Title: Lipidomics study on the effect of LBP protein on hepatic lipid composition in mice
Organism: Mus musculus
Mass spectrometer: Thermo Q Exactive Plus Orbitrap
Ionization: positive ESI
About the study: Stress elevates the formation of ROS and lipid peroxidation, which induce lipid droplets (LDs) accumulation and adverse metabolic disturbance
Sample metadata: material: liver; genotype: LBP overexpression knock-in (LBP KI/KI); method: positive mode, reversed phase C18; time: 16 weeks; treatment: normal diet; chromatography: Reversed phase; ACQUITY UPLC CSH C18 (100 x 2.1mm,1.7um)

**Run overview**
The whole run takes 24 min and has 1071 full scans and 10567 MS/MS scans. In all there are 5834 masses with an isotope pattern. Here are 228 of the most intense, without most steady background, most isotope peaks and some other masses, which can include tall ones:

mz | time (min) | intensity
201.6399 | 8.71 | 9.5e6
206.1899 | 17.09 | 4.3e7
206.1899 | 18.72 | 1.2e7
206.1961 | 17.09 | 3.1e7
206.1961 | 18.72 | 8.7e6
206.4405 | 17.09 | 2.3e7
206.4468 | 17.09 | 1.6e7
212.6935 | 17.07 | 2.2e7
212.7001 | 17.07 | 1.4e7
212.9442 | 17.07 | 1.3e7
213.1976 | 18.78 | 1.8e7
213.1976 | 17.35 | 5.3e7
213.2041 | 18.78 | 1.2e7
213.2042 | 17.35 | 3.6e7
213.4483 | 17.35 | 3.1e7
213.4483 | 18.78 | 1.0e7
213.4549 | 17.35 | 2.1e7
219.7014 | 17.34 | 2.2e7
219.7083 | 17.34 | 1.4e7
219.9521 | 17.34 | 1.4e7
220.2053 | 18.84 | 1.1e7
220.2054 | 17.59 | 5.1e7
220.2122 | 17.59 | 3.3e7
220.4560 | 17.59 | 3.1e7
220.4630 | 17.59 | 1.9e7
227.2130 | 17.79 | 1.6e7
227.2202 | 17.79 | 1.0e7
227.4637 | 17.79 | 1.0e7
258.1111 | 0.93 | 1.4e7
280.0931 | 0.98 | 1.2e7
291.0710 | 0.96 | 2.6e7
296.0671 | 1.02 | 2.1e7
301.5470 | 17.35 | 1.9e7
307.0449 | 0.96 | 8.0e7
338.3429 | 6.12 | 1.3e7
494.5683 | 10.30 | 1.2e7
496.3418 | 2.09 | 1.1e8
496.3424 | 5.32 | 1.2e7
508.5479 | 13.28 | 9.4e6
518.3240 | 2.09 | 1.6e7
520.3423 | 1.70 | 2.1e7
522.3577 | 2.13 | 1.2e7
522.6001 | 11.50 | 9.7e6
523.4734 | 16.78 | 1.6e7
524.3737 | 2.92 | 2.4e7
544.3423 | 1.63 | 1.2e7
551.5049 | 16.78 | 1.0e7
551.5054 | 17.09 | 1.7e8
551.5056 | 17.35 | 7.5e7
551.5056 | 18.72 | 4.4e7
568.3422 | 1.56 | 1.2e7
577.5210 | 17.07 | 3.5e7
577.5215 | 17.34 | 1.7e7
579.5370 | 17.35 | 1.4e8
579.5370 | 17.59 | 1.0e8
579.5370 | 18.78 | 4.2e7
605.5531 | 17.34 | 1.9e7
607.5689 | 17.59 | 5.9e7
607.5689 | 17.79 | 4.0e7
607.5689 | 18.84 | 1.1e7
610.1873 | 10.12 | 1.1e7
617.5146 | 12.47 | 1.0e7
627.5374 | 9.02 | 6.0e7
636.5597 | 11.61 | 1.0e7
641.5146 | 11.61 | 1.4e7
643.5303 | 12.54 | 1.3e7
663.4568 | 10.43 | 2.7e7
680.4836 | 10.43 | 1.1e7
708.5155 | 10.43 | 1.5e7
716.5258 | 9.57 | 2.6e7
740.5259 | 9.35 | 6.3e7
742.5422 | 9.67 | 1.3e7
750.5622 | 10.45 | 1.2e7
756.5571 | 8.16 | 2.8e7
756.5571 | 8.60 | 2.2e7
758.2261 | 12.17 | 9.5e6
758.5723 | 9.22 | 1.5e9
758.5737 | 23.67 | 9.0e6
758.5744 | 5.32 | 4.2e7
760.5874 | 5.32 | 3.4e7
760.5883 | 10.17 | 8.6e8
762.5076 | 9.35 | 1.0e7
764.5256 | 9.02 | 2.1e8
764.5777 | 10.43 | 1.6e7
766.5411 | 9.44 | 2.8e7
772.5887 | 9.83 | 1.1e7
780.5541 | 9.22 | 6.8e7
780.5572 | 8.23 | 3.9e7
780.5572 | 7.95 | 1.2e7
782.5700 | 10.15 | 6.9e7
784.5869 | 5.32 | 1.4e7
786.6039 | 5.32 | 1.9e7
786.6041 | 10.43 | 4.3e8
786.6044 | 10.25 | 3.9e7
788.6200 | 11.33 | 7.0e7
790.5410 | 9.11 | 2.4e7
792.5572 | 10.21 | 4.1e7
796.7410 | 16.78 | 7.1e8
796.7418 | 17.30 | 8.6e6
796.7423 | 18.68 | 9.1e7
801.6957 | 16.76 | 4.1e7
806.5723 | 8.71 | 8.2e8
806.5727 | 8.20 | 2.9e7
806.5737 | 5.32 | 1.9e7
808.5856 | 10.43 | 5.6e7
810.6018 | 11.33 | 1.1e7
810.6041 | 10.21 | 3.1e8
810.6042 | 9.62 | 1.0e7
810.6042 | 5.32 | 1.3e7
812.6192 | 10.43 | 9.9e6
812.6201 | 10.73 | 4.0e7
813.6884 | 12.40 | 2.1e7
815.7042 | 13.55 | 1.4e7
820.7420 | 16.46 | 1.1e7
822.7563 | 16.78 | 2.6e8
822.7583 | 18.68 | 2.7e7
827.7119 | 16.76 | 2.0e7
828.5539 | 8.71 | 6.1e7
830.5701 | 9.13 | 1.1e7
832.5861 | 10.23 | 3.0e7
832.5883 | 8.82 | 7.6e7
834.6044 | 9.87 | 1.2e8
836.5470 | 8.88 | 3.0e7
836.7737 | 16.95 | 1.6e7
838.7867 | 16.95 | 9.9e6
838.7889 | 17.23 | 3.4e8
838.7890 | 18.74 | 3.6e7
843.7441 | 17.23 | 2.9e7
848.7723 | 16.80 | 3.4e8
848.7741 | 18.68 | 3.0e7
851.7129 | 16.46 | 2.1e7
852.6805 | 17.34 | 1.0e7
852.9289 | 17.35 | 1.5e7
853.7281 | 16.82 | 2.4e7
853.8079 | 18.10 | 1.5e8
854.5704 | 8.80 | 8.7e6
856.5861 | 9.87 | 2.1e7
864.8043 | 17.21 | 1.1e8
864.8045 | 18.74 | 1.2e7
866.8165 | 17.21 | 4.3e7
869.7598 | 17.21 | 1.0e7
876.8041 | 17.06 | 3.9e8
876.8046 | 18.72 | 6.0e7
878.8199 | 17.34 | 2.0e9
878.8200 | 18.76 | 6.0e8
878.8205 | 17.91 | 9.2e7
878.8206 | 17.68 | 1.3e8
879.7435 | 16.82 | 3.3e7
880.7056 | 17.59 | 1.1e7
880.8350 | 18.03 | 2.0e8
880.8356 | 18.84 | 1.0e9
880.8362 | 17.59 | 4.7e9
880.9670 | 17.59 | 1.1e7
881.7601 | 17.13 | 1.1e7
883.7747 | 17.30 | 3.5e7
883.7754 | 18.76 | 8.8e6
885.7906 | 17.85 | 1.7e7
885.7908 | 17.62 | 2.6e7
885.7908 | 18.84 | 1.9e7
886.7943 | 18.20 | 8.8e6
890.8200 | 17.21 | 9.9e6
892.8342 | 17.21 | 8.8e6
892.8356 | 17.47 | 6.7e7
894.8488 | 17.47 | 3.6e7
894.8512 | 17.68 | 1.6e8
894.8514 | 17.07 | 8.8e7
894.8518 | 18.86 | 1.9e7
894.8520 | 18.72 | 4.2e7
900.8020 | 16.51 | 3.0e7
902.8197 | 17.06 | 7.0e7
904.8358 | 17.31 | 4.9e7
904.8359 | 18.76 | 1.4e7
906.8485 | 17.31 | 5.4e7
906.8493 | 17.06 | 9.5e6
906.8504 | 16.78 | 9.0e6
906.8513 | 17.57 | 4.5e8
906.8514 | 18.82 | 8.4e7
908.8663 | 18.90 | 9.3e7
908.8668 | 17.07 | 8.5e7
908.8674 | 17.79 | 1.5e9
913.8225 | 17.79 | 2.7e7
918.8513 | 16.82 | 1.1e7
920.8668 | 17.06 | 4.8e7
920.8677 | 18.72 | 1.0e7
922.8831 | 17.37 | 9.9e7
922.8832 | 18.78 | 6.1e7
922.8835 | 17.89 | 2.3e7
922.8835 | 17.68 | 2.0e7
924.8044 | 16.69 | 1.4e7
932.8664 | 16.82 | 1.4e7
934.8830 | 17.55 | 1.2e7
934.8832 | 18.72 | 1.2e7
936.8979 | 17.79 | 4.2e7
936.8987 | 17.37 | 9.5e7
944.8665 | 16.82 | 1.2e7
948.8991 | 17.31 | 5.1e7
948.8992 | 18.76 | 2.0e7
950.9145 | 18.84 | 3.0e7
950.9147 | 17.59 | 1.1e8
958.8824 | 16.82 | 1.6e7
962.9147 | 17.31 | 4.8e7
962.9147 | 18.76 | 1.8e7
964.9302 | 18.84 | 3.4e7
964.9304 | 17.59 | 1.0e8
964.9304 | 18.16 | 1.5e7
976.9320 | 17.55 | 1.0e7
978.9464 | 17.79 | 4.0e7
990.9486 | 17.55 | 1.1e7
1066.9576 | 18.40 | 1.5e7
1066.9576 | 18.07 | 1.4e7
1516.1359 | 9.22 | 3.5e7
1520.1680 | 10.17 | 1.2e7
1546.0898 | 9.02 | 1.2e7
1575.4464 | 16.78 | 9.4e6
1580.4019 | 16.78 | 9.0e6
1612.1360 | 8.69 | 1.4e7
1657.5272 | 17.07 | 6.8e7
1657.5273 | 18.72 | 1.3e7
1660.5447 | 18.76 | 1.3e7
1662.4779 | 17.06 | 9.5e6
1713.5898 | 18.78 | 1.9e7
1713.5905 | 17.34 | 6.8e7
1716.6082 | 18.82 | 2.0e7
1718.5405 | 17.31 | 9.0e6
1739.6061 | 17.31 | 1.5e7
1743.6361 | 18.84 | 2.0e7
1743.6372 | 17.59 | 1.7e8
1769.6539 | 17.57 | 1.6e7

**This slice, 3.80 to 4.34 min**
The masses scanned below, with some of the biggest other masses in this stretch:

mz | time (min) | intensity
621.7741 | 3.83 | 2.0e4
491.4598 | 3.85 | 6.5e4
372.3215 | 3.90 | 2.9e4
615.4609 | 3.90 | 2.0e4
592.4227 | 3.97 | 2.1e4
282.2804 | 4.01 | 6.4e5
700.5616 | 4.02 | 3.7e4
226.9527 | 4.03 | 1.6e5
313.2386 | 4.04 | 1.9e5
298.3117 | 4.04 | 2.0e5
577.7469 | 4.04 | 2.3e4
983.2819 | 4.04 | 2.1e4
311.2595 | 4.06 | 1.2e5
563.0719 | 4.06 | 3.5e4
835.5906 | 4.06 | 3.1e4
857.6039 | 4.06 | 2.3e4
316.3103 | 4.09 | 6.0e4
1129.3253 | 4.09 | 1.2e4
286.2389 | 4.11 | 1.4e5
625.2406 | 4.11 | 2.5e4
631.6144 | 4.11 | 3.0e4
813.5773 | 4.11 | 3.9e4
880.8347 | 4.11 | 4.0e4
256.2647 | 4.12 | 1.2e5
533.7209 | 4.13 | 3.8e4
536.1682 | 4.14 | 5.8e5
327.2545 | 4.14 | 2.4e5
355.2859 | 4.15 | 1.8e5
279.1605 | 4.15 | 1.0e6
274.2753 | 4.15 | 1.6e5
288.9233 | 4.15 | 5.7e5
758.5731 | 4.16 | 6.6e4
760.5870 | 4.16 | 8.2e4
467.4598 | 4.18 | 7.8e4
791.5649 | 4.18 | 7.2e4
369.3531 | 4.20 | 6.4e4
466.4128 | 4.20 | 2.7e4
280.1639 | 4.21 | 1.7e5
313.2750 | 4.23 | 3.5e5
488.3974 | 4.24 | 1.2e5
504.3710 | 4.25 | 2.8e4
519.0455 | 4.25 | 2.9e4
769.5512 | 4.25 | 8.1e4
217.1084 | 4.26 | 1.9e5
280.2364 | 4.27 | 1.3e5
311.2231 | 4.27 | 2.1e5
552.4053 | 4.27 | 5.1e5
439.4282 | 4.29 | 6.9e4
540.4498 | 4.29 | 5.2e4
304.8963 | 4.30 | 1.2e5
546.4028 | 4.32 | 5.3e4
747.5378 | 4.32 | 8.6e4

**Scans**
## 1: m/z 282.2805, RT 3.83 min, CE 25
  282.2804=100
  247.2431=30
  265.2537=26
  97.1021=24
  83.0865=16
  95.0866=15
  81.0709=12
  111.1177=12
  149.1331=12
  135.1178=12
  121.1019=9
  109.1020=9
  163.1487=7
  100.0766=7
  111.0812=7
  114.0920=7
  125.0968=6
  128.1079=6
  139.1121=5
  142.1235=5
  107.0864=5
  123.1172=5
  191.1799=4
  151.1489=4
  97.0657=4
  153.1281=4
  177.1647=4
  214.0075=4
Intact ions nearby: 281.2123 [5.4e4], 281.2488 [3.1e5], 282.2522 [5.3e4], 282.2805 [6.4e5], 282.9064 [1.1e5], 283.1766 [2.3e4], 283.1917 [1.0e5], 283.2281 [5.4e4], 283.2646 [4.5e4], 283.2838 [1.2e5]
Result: Ion formula C18H36NO+; adduct and structure open. Estimated probability 1.00. Likely class: Fatty Acyls.
Fragment ions:
282.2804 C18H36NO+ precursor
153.1281 C10H17O+
151.1489 C11H19+
149.1331 C11H17+
142.1235 C8H16NO+
139.1121 C9H15O+
135.1178 C10H15+
128.1079 C7H14NO+
125.0968 C8H13O+
123.1172 C9H15+
121.1019 C9H13+
114.0920 C6H12NO+
111.1177 C8H15+
111.0812 C7H11O+
109.1020 C8H13+
107.0864 C8H11+
100.0766 C5H10NO+
97.1021 C7H13+
97.0657 C6H9O+
95.0866 C7H11+
83.0865 C6H11+
81.0709 C6H9+

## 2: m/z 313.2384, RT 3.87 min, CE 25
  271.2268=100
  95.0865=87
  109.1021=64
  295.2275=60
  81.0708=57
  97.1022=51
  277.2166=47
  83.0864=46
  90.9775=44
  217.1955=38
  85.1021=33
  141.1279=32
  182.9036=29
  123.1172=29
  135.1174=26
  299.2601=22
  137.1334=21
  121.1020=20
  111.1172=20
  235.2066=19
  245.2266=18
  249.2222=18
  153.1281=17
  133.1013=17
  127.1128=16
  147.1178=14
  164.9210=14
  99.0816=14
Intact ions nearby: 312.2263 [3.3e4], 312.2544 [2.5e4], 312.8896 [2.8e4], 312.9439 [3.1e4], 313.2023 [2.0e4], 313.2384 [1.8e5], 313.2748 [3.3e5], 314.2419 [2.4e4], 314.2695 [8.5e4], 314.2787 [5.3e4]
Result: Ion formula C18H33O4+; adduct and structure open. Estimated probability 0.99. The spectrum may be mixed.
Fragment ions:
153.1281 C10H17O+
147.1178 C11H15+
141.1279 C9H17O+
137.1334 C10H17+
135.1174 C10H15+
127.1128 C8H15O+
123.1172 C9H15+
121.1020 C9H13+
111.1172 C8H15+
109.1021 C8H13+
99.0816 C6H11O+
97.1022 C7H13+
95.0865 C7H11+
85.1021 C6H13+
83.0864 C6H11+
81.0708 C6H9+

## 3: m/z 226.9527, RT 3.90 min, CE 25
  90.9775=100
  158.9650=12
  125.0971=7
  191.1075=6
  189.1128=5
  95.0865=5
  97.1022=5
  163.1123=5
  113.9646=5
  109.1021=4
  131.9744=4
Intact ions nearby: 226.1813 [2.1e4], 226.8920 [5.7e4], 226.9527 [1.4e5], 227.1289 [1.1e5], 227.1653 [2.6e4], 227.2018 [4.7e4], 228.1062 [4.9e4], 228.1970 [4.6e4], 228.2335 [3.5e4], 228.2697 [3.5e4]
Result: Reads as salt cluster ion. Estimated probability 0.97. The spectrum may be mixed.

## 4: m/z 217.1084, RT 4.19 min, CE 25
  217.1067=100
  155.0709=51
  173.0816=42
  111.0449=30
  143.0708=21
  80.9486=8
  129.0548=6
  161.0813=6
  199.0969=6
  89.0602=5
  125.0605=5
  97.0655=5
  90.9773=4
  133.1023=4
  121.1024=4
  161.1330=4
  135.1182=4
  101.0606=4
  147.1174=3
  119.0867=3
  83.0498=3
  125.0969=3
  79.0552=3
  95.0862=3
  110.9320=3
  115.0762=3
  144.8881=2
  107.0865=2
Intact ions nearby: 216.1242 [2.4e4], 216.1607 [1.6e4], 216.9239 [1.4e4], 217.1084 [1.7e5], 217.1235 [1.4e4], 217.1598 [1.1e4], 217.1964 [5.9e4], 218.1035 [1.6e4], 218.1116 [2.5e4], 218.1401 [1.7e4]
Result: Fragments with one fitting formula: 125.0969 C8H13O+, 125.0605 C7H9O2+, 111.0449 C6H7O2+, 101.0606 C5H9O2+, 97.0655 C6H9O+, 95.0862 C7H11+, 89.0602 C4H9O2+, 83.0498 C5H7O+, 79.0552 C6H7+.

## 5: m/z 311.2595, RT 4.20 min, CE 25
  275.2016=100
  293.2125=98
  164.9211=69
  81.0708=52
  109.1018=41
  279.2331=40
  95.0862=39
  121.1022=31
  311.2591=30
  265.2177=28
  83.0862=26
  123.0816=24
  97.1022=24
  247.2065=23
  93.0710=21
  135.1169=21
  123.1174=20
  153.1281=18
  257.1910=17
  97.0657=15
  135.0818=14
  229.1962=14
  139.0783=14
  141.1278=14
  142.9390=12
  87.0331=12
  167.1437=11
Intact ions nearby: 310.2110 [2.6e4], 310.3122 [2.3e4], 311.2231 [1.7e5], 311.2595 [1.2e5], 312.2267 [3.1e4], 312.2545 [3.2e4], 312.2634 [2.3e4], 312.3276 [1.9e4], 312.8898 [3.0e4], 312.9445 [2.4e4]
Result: Ion formula probably C19H35O3+. The call may need more than this one scan. The spectrum may be mixed.

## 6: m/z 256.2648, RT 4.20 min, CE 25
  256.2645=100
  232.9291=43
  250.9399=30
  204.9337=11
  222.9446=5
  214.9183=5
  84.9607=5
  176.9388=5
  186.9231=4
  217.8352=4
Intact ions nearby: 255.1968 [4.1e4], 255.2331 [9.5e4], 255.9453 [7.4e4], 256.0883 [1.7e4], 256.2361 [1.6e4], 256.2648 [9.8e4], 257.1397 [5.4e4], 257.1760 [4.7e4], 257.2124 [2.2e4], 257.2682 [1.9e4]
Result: Reads as inorganic or metal-containing ion. Estimated probability 0.80. The spectrum may be mixed.

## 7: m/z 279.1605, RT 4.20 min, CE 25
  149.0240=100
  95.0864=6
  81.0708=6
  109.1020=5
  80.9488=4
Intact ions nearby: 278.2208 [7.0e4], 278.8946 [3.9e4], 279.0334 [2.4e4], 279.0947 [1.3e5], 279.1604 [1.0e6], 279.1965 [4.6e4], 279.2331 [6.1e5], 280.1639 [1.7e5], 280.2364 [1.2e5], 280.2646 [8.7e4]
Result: Ion C16H23O4+, likely [M+H]+ of C16H22O4; structure open. Estimated probability 0.96.
Fragment ions:
149.0240 C8H5O3+
109.1020 C8H13+
95.0864 C7H11+
81.0708 C6H9+

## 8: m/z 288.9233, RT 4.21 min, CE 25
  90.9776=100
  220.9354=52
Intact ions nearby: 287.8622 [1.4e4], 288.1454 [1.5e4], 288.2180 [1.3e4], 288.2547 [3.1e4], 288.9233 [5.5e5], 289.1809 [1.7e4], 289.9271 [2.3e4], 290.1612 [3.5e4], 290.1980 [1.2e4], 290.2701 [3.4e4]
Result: Reads as inorganic or metal-containing ion. Estimated probability 0.65.

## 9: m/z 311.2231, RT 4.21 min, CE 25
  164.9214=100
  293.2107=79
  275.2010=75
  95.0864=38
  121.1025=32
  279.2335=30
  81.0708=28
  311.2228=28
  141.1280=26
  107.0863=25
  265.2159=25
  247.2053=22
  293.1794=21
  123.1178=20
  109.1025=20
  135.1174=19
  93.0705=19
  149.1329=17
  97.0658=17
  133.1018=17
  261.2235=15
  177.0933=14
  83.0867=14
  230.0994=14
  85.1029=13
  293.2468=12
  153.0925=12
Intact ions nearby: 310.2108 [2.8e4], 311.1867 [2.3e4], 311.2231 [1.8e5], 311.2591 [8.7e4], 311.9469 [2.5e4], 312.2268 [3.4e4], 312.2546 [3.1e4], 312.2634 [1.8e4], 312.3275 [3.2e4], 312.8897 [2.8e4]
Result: Ion formula C18H31O4+; adduct and structure open.

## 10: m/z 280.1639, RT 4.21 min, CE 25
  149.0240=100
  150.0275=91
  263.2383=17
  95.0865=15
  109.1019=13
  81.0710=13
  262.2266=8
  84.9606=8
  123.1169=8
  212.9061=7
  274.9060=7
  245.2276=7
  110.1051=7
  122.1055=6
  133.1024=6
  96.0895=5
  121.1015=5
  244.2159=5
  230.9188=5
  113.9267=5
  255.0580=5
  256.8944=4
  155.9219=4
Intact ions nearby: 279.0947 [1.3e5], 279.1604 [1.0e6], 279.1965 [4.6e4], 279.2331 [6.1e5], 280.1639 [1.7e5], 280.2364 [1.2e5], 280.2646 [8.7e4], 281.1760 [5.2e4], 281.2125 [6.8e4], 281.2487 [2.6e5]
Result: [M+H]+ of C16H22O4; a weak lead is Butyl isobutyl phthalate, CCCCOC(=O)c1ccccc1C(=O)OCC(C)C or something close to it. The selected precursor is its M+1 isotope peak. Estimated probability 0.50. The spectrum may be mixed.

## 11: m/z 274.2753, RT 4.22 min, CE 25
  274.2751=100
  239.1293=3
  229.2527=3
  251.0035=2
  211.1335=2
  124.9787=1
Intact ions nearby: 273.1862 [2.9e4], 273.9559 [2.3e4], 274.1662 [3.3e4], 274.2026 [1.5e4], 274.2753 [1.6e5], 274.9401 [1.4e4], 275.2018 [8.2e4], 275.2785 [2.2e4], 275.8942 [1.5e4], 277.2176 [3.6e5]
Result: Ion formula probably C16H36NO2+.

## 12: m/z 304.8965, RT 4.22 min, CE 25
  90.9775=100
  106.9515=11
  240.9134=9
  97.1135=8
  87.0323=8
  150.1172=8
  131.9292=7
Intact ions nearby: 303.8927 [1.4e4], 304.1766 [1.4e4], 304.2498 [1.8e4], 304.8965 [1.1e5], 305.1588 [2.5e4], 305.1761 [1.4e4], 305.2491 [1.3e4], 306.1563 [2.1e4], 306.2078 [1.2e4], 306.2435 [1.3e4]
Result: Reads as inorganic or metal-containing ion. A better scan would help confirm this. Estimated probability 0.78.

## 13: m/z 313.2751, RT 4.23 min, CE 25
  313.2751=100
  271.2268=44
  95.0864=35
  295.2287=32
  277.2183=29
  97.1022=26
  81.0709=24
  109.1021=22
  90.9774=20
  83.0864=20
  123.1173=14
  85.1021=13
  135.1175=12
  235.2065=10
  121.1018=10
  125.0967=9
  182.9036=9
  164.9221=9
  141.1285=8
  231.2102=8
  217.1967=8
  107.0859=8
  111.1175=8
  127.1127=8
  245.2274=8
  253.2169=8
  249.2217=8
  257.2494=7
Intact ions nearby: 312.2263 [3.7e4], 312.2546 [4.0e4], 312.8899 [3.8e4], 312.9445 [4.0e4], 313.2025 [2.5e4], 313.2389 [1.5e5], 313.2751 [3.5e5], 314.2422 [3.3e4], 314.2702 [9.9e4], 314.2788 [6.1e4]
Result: Ion formula C19H37O3+; adduct and structure open. Estimated probability 0.99.
Fragment ions:
313.2751 C19H37O3+ precursor
257.2494 C16H33O2+ (C3H4O lost)
217.1967 C16H25+
141.1285 C9H17O+
135.1175 C10H15+
127.1127 C8H15O+
125.0967 C8H13O+
123.1173 C9H15+
121.1018 C9H13+
111.1175 C8H15+
109.1021 C8H13+
107.0859 C8H11+
97.1022 C7H13+
95.0864 C7H11+
85.1021 C6H13+
83.0864 C6H11+
81.0709 C6H9+

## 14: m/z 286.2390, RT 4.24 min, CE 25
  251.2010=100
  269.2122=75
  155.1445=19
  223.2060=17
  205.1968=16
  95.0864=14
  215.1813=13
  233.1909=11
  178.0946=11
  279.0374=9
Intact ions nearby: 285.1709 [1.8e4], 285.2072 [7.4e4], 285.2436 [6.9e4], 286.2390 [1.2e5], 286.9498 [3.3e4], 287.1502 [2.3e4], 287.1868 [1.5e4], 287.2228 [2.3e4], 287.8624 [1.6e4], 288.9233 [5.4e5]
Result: Ion C16H32NO3+, likely [M+NH4]+ of C16H28O3; structure open.

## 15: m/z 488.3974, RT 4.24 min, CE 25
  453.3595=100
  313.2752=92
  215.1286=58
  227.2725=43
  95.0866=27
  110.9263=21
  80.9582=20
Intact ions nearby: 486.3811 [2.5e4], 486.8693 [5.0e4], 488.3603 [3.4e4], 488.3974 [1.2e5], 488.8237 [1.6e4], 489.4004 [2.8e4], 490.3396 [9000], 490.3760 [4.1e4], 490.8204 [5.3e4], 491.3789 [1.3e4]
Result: Ion formula C27H54NO6+; adduct and structure open.

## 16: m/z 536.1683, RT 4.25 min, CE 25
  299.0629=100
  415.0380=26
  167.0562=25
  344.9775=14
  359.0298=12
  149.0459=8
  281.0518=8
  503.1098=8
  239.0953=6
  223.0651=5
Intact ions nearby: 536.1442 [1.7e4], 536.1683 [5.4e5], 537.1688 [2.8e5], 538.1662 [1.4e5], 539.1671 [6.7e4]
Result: Reads as siloxane background ion. Estimated probability 0.95.

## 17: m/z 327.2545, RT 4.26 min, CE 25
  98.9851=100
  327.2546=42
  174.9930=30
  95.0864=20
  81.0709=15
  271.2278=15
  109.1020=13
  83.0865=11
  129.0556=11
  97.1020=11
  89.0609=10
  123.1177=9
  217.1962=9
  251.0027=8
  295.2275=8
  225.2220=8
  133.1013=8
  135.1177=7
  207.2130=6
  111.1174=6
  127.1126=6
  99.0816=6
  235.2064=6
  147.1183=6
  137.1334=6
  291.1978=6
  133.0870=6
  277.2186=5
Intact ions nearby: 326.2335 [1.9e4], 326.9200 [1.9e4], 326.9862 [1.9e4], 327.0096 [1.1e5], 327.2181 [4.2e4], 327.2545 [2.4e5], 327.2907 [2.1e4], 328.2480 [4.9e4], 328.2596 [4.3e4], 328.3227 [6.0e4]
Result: Ion formula C19H35O4+; adduct and structure open. A better scan would help confirm this. The spectrum may be mixed.

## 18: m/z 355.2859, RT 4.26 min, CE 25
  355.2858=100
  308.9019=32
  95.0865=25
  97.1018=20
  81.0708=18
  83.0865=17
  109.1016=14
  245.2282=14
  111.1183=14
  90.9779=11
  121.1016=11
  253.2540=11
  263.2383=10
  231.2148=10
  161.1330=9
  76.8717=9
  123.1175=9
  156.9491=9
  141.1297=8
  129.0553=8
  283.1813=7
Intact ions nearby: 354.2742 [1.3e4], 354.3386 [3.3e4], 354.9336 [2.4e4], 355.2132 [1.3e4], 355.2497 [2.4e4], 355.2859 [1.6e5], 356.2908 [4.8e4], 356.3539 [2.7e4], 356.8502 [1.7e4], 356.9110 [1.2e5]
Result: Ion formula C21H39O4+; adduct and structure open. Estimated probability 0.99.
Fragment ions:
355.2858 C21H39O4+ precursor
263.2383 C18H31O+ (C3H8O3 lost)
253.2540 C17H33O+
245.2282 C18H29+
161.1330 C12H17+
129.0553 C6H9O3+
123.1175 C9H15+
121.1016 C9H13+
111.1183 C8H15+
109.1016 C8H13+
97.1018 C7H13+
95.0865 C7H11+
83.0865 C6H11+
81.0708 C6H9+

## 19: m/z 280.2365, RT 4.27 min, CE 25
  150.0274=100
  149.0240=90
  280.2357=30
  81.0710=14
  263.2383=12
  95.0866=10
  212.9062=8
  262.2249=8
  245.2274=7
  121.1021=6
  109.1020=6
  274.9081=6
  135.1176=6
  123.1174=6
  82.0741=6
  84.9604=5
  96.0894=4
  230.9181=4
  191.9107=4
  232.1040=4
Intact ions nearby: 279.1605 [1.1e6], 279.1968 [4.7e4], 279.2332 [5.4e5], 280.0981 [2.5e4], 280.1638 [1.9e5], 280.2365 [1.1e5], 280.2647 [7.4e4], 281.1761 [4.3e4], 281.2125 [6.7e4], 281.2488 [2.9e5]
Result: Ion formula C18H31O2+; adduct and structure open. The selected precursor is its M+1 isotope peak. The spectrum may be mixed.

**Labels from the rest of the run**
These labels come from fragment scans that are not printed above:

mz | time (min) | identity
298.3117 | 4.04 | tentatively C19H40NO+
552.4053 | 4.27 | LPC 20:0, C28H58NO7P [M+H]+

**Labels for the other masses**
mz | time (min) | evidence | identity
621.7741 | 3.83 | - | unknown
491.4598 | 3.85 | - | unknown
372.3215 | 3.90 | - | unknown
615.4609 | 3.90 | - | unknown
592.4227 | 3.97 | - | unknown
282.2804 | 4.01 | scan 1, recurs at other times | C18H36NO+ (perhaps background, or a peak's tail)
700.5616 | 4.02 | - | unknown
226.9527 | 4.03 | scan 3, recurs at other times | probably a salt cluster ion (perhaps background, or a peak's tail)
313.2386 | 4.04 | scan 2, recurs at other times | C18H33O4+ (the spectrum may be mixed) (perhaps background, or a peak's tail)
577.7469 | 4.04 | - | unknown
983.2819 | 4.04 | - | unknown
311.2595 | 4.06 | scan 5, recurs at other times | tentatively C19H35O3+ (the spectrum may be mixed) (perhaps background, or a peak's tail)
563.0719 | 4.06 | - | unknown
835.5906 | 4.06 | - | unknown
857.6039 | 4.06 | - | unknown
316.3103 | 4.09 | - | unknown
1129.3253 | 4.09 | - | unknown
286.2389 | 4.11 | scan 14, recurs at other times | probably C16H28O3 [M+NH4]+ (perhaps background, or a peak's tail)
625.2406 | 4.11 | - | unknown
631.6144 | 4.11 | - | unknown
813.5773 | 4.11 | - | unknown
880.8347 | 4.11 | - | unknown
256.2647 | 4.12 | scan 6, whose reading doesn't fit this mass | unknown
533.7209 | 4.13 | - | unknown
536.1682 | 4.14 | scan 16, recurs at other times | probably a siloxane background ion (perhaps background, or a peak's tail)
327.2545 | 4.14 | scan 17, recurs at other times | probably C19H35O4+ (the spectrum may be mixed) (perhaps background, or a peak's tail)
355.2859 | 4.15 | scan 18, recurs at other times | C21H39O4+ (perhaps background, or a peak's tail)
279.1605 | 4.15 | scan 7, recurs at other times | probably C16H22O4 [M+H]+ (perhaps background, or a peak's tail)
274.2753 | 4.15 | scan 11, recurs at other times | tentatively C16H36NO2+ (perhaps background, or a peak's tail)
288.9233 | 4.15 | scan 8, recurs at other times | probably an inorganic or metal-containing ion (perhaps background, or a peak's tail)
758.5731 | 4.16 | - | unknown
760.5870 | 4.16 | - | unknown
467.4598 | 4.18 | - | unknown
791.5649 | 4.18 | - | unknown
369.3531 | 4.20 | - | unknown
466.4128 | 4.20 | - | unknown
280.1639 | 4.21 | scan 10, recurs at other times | perhaps an isotope peak of C16H23O4+ (perhaps background, or a peak's tail)
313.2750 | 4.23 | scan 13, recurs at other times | C19H37O3+ (perhaps background, or a peak's tail)
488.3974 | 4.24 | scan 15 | probably C27H54NO6+
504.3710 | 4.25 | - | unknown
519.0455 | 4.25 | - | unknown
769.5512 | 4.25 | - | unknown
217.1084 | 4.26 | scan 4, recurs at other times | unknown (perhaps background, or a peak's tail)
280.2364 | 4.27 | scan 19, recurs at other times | perhaps an isotope peak of C18H31O2+ (perhaps background, or a peak's tail)
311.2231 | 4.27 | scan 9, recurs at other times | probably C18H31O4+ (perhaps background, or a peak's tail)
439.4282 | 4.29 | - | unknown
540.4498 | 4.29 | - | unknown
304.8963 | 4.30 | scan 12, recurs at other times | probably an inorganic or metal-containing ion (perhaps background, or a peak's tail)
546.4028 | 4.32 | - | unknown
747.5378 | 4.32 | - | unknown